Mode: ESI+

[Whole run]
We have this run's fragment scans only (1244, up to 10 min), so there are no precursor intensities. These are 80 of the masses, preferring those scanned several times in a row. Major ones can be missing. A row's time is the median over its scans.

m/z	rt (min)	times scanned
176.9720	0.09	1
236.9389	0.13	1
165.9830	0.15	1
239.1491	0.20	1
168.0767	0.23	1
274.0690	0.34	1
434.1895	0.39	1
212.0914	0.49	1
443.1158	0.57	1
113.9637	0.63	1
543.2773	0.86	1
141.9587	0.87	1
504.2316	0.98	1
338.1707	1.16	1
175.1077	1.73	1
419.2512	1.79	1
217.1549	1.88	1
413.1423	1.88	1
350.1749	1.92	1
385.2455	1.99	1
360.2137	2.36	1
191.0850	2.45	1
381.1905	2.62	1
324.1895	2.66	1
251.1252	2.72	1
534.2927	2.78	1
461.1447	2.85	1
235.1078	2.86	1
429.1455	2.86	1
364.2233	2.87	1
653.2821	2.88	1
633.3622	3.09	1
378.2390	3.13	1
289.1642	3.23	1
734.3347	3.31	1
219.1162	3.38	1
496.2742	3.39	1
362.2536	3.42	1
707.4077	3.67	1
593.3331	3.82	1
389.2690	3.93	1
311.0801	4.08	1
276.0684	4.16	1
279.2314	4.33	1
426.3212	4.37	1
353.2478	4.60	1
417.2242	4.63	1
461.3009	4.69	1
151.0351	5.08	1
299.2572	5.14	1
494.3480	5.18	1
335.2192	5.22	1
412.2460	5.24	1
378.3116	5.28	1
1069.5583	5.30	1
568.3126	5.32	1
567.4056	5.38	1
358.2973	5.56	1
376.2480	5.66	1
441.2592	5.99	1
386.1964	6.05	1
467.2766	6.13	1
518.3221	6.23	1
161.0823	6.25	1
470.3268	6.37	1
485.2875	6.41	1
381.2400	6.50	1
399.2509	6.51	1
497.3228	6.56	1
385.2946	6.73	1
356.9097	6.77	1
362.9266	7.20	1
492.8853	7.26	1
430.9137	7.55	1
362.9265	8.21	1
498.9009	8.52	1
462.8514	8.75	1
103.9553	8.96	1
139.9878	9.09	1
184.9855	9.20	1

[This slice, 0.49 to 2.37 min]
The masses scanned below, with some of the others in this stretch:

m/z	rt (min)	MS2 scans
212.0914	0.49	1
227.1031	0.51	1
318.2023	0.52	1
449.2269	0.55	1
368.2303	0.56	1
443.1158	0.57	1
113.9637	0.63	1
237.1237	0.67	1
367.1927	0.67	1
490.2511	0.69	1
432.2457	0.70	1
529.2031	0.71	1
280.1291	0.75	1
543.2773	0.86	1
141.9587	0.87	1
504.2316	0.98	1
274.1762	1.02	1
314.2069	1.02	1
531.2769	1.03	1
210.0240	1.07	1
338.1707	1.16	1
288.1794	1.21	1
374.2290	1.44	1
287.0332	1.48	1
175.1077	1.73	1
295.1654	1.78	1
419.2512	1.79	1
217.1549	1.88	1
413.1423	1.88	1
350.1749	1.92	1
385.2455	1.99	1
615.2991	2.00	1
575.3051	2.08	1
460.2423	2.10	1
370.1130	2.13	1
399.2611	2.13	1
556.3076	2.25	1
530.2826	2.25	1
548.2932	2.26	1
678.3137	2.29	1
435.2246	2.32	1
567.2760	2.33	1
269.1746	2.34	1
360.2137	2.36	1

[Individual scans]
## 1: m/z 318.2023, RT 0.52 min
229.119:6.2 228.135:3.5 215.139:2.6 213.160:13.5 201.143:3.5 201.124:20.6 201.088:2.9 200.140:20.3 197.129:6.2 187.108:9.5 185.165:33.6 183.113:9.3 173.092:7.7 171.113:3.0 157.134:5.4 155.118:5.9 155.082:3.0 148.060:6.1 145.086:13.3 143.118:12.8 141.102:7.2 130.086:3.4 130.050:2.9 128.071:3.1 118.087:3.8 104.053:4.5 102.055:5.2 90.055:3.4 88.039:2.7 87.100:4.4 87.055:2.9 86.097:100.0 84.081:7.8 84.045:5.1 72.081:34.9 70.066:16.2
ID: Likely formula C14H27N3O5 ([M+H]+, ion C14H28N3O5+). Class: Polypeptides. This scan alone may not settle the call.
Assigned peaks: m/z 229.119 C10H17N2O4+; m/z 213.160 C11H21N2O2+; m/z 201.124 C9H17N2O3+; m/z 200.140 C9H18N3O2+; m/z 197.129 C10H17N2O2+; m/z 187.108 C8H15N2O3+; m/z 185.165 C10H21N2O+; m/z 183.113 C9H15N2O2+; m/z 173.092 C7H13N2O3+; m/z 157.134 C8H17N2O+; m/z 155.118 C8H15N2O+; m/z 148.060 C5H10NO4+; m/z 145.086 C7H13O3+; m/z 143.118 C7H15N2O+; m/z 141.102 C7H13N2O+; m/z 102.055 C4H8NO2+; m/z 86.097 C5H12N+; m/z 84.081 C5H10N+; m/z 84.045 C4H6NO+; m/z 72.081 C4H10N+; m/z 70.066 C4H8N+
Ranked candidates for C14H27N3O5 [M+H]+: 0.12 Val-Ile-Ser, CCC(C)C(NC(=O)C(N)C(C)C)C(=O)NC(CO)C(=O)O; 0.06 Val-Leu-Ser, CC(C)CC(NC(=O)C(N)C(C)C)C(=O)NC(CO)C(=O)O; 0.05 Ile-Val-Ser, CCC(C)C(N)C(=O)NC(C(=O)NC(CO)C(=O)O)C(C)C; 0.03 Leu-Val-Ser, CC(C)CC(N)C(=O)NC(C(=O)NC(CO)C(=O)O)C(C)C; 0.74 not listed

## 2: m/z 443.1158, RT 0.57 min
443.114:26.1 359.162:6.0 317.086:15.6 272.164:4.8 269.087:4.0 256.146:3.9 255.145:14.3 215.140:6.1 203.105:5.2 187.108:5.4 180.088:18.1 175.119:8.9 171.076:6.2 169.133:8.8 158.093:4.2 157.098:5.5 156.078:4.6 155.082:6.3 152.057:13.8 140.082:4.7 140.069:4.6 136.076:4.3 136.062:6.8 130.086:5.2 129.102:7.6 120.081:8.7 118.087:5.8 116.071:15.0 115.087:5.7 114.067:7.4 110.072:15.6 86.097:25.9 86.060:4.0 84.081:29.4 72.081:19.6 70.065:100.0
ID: By mass alone: 171.076 C7H11N2O3+, 157.098 C7H13N2O2+, 136.062 C5H6N5+, 130.086 C6H12NO2+, 129.102 C6H13N2O+, 120.081 C8H10N+, 118.087 C5H12NO2+, 116.071 C5H10NO2+, 115.087 C5H11N2O+, 86.097 C5H12N+, 84.081 C5H10N+, 72.081 C4H10N+, 70.065 C4H8N+. Often a marker: 86.097 (leucine or isoleucine immonium), 84.081 (lysine or pipecolate immonium), 70.065 (proline immonium); isomers are possible. Formula: undetermined. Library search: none.

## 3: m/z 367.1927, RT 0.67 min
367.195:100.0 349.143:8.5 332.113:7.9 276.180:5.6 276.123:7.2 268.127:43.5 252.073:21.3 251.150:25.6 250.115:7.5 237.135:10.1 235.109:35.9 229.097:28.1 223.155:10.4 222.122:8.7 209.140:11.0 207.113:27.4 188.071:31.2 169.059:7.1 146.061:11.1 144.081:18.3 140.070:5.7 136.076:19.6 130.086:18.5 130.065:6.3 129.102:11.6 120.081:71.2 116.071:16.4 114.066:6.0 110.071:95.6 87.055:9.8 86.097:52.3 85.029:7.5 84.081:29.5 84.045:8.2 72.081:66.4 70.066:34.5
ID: By mass alone: 144.081 C10H10N+, 136.076 C8H10NO+, 130.086 C6H12NO2+, 130.065 C9H8N+, 129.102 C6H13N2O+, 120.081 C8H10N+, 116.071 C5H10NO2+, 114.066 C4H8N3O+, 110.071 C5H8N3+, 87.055 C3H7N2O+, 86.097 C5H12N+, 85.029 C4H5O2+, 84.081 C5H10N+, 84.045 C4H6NO+, 72.081 C4H10N+, 70.066 C4H8N+. Often a marker: 136.076 (tyrosine immonium), 120.081 (phenylalanine immonium), 110.071 (histidine immonium); isomers are possible. Formula: undetermined. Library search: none.

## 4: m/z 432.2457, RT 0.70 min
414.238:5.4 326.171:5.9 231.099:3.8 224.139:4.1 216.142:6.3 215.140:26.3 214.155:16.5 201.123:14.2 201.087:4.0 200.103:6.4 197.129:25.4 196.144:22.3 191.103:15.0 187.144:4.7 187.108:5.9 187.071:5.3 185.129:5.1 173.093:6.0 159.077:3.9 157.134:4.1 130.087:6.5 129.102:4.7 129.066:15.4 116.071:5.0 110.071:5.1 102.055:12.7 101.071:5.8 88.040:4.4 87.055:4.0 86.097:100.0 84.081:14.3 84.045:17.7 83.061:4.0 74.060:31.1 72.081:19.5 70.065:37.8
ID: Likely formula C18H33N5O7 ([M+H]+, ion C18H34N5O7+). This scan alone may not settle the call.
Assigned peaks: m/z 326.171 C15H24N3O5+; m/z 224.139 C11H18N3O2+; m/z 215.140 C10H19N2O3+; m/z 214.155 C10H20N3O2+; m/z 201.123 C9H17N2O3+; m/z 200.103 C8H14N3O3+; m/z 197.129 C10H17N2O2+; m/z 196.144 C10H18N3O+; m/z 191.103 C7H15N2O4+; m/z 187.144 C9H19N2O2+; m/z 187.108 C8H15N2O3+; m/z 187.071 C7H11N2O4+; m/z 185.129 C9H17N2O2+; m/z 173.093 C7H13N2O3+; m/z 157.134 C8H17N2O+; m/z 130.087 C6H12NO2+; m/z 129.102 C6H13N2O+; m/z 129.066 C5H9N2O2+; m/z 116.071 C5H10NO2+; m/z 110.071 C5H8N3+; m/z 102.055 C4H8NO2+; m/z 101.071 C4H9N2O+; m/z 88.040 C3H6NO2+; m/z 86.097 C5H12N+; m/z 84.081 C5H10N+; m/z 84.045 C4H6NO+; m/z 83.061 C4H7N2+; m/z 74.060 C3H8NO+; m/z 72.081 C4H10N+; m/z 70.065 C4H8N+
Ranked candidates for C18H33N5O7 [M+H]+: 0.11 CC(C)CC(NC(=O)C(N)CCC(N)=O)C(=O)NC(C)C(=O)NC(C(=O)O)C(C)O (in silico); 0.03 CCC(C)C(NC(=O)C(N)CCC(N)=O)C(=O)NC(C)C(=O)NC(C(=O)O)C(C)O (in silico); 0.86 not listed

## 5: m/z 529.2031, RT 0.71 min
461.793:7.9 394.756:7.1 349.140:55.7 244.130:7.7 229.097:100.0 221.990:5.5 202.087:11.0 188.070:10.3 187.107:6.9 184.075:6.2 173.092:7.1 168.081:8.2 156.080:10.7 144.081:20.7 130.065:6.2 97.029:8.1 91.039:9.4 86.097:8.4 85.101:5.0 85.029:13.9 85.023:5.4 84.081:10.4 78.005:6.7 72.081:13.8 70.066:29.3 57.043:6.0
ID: Likely formula C23H32N2O12 ([M+H]+, ion C23H33N2O12+). This scan alone may not settle the call.
Assigned peaks: m/z 349.140 C17H21N2O6+; m/z 229.097 C13H13N2O2+; m/z 202.087 C12H12NO2+; m/z 188.070 C11H10NO2+; m/z 173.092 C7H13N2O3+; m/z 168.081 C12H10N+; m/z 156.080 C11H10N+; m/z 144.081 C10H10N+; m/z 130.065 C9H8N+; m/z 97.029 C5H5O2+; m/z 91.039 C3H7O3+; m/z 86.097 C5H12N+; m/z 85.101 C6H13+; m/z 85.029 C4H5O2+; m/z 84.081 C5H10N+; m/z 72.081 C4H10N+; m/z 70.066 C4H8N+

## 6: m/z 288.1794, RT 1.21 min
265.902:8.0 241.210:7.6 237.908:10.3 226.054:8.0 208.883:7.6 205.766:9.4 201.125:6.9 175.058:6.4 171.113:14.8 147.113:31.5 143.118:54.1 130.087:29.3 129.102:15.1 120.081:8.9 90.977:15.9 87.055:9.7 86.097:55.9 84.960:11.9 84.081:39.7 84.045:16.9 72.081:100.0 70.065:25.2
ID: Likely formula C14H25NO5 ([M+H]+, ion C14H26NO5+). This scan alone may not settle the call.
Assigned peaks: m/z 130.087 C6H12NO2+; m/z 120.081 C8H10N+; m/z 86.097 C5H12N+; m/z 84.081 C5H10N+; m/z 84.045 C4H6NO+; m/z 72.081 C4H10N+; m/z 70.065 C4H8N+

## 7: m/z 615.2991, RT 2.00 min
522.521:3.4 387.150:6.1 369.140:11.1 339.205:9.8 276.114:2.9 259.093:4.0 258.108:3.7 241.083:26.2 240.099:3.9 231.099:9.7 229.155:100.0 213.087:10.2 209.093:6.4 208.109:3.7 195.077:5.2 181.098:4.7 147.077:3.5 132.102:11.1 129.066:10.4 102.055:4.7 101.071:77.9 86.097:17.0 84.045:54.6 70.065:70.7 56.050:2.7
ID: Likely formula C26H42N6O11 ([M+H]+, ion C26H43N6O11+).
Assigned peaks: m/z 387.150 C15H23N4O8+; m/z 259.093 C10H15N2O6+; m/z 229.155 C11H21N2O3+; m/z 213.087 C9H13N2O4+; m/z 209.093 C10H13N2O3+; m/z 195.077 C9H11N2O3+; m/z 181.098 C9H13N2O2+; m/z 132.102 C6H14NO2+; m/z 129.066 C5H9N2O2+; m/z 102.055 C4H8NO2+; m/z 101.071 C4H9N2O+; m/z 86.097 C5H12N+; m/z 84.045 C4H6NO+; m/z 70.065 C4H8N+

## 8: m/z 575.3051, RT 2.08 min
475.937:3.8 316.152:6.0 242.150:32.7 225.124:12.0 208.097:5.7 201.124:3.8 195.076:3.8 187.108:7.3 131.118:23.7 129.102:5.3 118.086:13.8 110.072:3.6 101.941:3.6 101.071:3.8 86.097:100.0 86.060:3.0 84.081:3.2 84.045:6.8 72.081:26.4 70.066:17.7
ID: Likely formula C24H42N6O10 ([M+H]+, ion C24H43N6O10+). Class: Carboxylic acids and derivatives.
Assigned peaks: m/z 242.150 C11H20N3O3+; m/z 225.124 C11H17N2O3+; m/z 208.097 C11H14NO3+; m/z 187.108 C8H15N2O3+; m/z 131.118 C6H15N2O+; m/z 129.102 C6H13N2O+; m/z 118.086 C5H12NO2+; m/z 86.097 C5H12N+; m/z 84.045 C4H6NO+; m/z 72.081 C4H10N+; m/z 70.066 C4H8N+

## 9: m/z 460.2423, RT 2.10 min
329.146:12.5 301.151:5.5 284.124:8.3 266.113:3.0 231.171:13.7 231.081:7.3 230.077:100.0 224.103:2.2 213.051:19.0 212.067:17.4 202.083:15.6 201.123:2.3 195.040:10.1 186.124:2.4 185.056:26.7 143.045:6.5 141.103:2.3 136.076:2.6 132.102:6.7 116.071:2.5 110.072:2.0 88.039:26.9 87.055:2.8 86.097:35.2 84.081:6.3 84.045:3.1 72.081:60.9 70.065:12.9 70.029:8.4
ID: Likely formula C19H33N5O8 ([M+H]+, ion C19H34N5O8+).
Assigned peaks: m/z 329.146 C13H21N4O6+; m/z 301.151 C12H21N4O5+; m/z 284.124 C12H18N3O5+; m/z 231.171 C11H23N2O3+; m/z 230.077 C8H12N3O5+; m/z 213.051 C8H9N2O5+; m/z 212.067 C8H10N3O4+; m/z 202.083 C7H12N3O4+; m/z 195.040 C8H7N2O4+; m/z 185.056 C7H9N2O4+; m/z 143.045 C5H7N2O3+; m/z 132.102 C6H14NO2+; m/z 88.039 C3H6NO2+; m/z 86.097 C5H12N+; m/z 84.081 C5H10N+; m/z 72.081 C4H10N+; m/z 70.065 C4H8N+; m/z 70.029 C3H4NO+

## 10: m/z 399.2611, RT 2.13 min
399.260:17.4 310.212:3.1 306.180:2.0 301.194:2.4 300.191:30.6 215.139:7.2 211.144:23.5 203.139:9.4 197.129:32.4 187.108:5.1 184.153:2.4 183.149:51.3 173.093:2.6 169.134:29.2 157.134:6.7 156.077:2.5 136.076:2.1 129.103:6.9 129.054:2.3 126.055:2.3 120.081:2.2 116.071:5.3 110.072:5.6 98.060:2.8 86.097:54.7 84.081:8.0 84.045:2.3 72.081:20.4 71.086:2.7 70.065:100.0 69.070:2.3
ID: Likely formula C19H34N4O5 ([M+H]+, ion C19H35N4O5+). Class: Polypeptides.
Assigned peaks: m/z 399.260 C19H35N4O5+ precursor; m/z 300.191 C14H26N3O4+; m/z 215.139 C10H19N2O3+; m/z 211.144 C11H19N2O2+; m/z 203.139 C9H19N2O3+; m/z 197.129 C10H17N2O2+; m/z 187.108 C8H15N2O3+; m/z 183.149 C10H19N2O+; m/z 169.134 C9H17N2O+; m/z 157.134 C8H17N2O+; m/z 129.103 C6H13N2O+; m/z 116.071 C5H10NO2+; m/z 110.072 C5H8N3+; m/z 86.097 C5H12N+; m/z 84.081 C5H10N+; m/z 72.081 C4H10N+; m/z 70.065 C4H8N+

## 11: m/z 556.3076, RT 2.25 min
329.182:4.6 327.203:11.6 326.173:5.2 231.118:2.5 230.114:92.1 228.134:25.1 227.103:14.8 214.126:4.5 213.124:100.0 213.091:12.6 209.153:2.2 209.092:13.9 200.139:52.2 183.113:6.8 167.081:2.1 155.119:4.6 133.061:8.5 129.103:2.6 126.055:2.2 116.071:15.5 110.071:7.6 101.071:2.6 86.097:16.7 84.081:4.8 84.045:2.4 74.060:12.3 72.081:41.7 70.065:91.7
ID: Likely formula C24H41N7O8 ([M+H]+, ion C24H42N7O8+).
Assigned peaks: m/z 329.182 C14H25N4O5+; m/z 230.114 C9H16N3O4+; m/z 228.134 C10H18N3O3+; m/z 213.124 C10H17N2O3+; m/z 213.091 C14H13O2+; m/z 209.092 C10H13N2O3+; m/z 200.139 C9H18N3O2+; m/z 183.113 C9H15N2O2+; m/z 155.119 C8H15N2O+; m/z 133.061 C4H9N2O3+; m/z 116.071 C5H10NO2+; m/z 110.071 C5H8N3+; m/z 86.097 C5H12N+; m/z 84.081 C5H10N+; m/z 74.060 C3H8NO+; m/z 72.081 C4H10N+; m/z 70.065 C4H8N+

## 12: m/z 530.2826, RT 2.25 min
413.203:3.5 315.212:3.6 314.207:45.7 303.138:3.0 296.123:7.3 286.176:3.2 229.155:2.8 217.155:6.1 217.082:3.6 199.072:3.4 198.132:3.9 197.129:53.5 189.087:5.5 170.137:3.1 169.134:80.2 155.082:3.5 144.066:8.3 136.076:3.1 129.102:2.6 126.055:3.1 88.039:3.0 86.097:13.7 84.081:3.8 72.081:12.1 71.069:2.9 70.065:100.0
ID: Likely formula C23H39N5O9 ([M+H]+, ion C23H40N5O9+). Class: Polypeptides.
Assigned peaks: m/z 314.207 C15H28N3O4+; m/z 296.123 C13H18N3O5+; m/z 217.155 C10H21N2O3+; m/z 197.129 C10H17N2O2+; m/z 189.087 C7H13N2O4+; m/z 169.134 C9H17N2O+; m/z 144.066 C6H10NO3+; m/z 86.097 C5H12N+; m/z 72.081 C4H10N+; m/z 70.065 C4H8N+

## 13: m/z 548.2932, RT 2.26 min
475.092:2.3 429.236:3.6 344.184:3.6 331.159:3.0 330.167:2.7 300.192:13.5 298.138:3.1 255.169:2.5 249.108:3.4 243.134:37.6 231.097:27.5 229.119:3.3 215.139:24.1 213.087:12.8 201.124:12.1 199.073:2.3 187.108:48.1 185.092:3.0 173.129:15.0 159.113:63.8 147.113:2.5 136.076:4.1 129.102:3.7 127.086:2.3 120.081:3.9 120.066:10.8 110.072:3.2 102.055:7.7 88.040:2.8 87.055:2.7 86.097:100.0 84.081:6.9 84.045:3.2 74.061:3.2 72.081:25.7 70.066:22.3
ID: Likely formula C23H41N5O10 ([M+H]+, ion C23H42N5O10+). Class: Carboxylic acids and derivatives.
Assigned peaks: m/z 300.192 C14H26N3O4+; m/z 243.134 C11H19N2O4+; m/z 231.097 C9H15N2O5+; m/z 215.139 C10H19N2O3+; m/z 213.087 C9H13N2O4+; m/z 201.124 C9H17N2O3+; m/z 187.108 C8H15N2O3+; m/z 173.129 C8H17N2O2+; m/z 159.113 C7H15N2O2+; m/z 136.076 C8H10NO+; m/z 120.066 C4H10NO3+; m/z 102.055 C4H8NO2+; m/z 86.097 C5H12N+; m/z 84.081 C5H10N+; m/z 72.081 C4H10N+; m/z 70.066 C4H8N+
Ranked candidates for C23H41N5O10 [M+H]+: 0.14 CC(C)CC(NC(=O)C(NC(=O)C(N)CO)C(C)C)C(=O)NC(CCC(=O)O)C(=O)NC(C(=O)O)C(C)O (in silico); 0.86 not listed

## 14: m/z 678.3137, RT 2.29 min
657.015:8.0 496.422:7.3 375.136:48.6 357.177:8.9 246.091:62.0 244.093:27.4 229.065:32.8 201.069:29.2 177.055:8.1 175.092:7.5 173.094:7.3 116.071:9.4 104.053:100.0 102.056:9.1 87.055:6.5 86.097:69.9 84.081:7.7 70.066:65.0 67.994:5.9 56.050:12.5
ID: By mass alone: 116.071 C5H10NO2+, 102.056 C4H8NO2+, 87.055 C3H7N2O+, 86.097 C5H12N+, 84.081 C5H10N+, 70.066 C4H8N+, 56.050 C3H6N+. Often a marker: 86.097 (leucine or isoleucine immonium), 70.066 (proline immonium); isomers are possible. Formula: undetermined. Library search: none.

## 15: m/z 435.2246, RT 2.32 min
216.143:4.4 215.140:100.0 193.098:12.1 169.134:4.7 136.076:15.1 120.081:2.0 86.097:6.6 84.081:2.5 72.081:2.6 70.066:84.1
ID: Likely formula C21H30N4O6 ([M+H]+, ion C21H31N4O6+). Class: Polypeptides.
Assigned peaks: m/z 215.140 C10H19N2O3+; m/z 193.098 C10H13N2O2+; m/z 169.134 C9H17N2O+; m/z 136.076 C8H10NO+; m/z 86.097 C5H12N+; m/z 70.066 C4H8N+
Ranked candidates for C21H30N4O6 [M+H]+: 0.21 CC(C)C(NC(=O)C1CCCN1C(=O)C(Cc1ccc(O)cc1)NC(=O)CN)C(=O)O (in silico); 0.79 not listed

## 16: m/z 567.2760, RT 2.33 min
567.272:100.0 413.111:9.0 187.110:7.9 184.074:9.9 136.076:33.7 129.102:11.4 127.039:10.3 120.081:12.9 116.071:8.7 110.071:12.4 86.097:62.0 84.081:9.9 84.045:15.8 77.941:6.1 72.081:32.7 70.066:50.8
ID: By mass alone: 136.076 C8H10NO+, 129.102 C6H13N2O+, 127.039 C6H7O3+, 120.081 C8H10N+, 116.071 C5H10NO2+, 110.071 C5H8N3+, 86.097 C5H12N+, 84.081 C5H10N+, 84.045 C4H6NO+, 72.081 C4H10N+, 70.066 C4H8N+. Often a marker: 136.076 (tyrosine immonium), 120.081 (phenylalanine immonium), 110.071 (histidine immonium); isomers are possible. Formula: undetermined. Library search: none.

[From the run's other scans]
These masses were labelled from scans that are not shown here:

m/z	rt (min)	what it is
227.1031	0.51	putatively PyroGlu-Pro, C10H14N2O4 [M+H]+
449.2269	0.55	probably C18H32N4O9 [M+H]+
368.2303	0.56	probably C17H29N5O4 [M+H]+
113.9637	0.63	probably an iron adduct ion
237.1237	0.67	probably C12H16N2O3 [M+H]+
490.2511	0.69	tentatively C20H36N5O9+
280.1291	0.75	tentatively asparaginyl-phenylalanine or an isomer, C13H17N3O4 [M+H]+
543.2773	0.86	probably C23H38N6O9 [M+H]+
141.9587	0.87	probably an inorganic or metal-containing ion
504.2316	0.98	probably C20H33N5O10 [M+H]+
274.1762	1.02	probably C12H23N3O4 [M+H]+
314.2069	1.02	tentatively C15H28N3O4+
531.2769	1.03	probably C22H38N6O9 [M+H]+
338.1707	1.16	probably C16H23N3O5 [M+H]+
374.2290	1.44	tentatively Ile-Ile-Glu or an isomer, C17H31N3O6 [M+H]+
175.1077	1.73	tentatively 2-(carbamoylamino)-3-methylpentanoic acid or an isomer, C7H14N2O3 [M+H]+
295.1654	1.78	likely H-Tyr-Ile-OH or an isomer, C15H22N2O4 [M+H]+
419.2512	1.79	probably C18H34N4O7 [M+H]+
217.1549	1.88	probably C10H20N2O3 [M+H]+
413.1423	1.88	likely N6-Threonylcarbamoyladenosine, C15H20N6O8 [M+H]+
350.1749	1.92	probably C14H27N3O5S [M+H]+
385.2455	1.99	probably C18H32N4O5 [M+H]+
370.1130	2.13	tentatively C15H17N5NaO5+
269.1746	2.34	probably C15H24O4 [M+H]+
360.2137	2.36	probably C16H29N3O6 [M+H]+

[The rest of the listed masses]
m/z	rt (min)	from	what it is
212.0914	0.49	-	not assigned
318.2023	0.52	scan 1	probably C14H27N3O5 [M+H]+
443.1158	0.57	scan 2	not assigned
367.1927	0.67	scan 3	not assigned
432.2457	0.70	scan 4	probably C18H33N5O7 [M+H]+
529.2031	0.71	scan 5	probably C23H32N2O12 [M+H]+
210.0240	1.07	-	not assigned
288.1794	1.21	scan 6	probably C14H25NO5 [M+H]+
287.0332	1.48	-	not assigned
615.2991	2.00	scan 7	probably C26H42N6O11 [M+H]+
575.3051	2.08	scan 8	probably C24H42N6O10 [M+H]+
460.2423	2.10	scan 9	probably C19H33N5O8 [M+H]+
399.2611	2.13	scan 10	probably C19H34N4O5 [M+H]+
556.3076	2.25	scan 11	probably C24H41N7O8 [M+H]+
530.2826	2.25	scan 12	probably C23H39N5O9 [M+H]+
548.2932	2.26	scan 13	probably C23H41N5O10 [M+H]+
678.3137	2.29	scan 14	not assigned
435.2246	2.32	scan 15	probably C21H30N4O6 [M+H]+
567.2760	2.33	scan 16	not assigned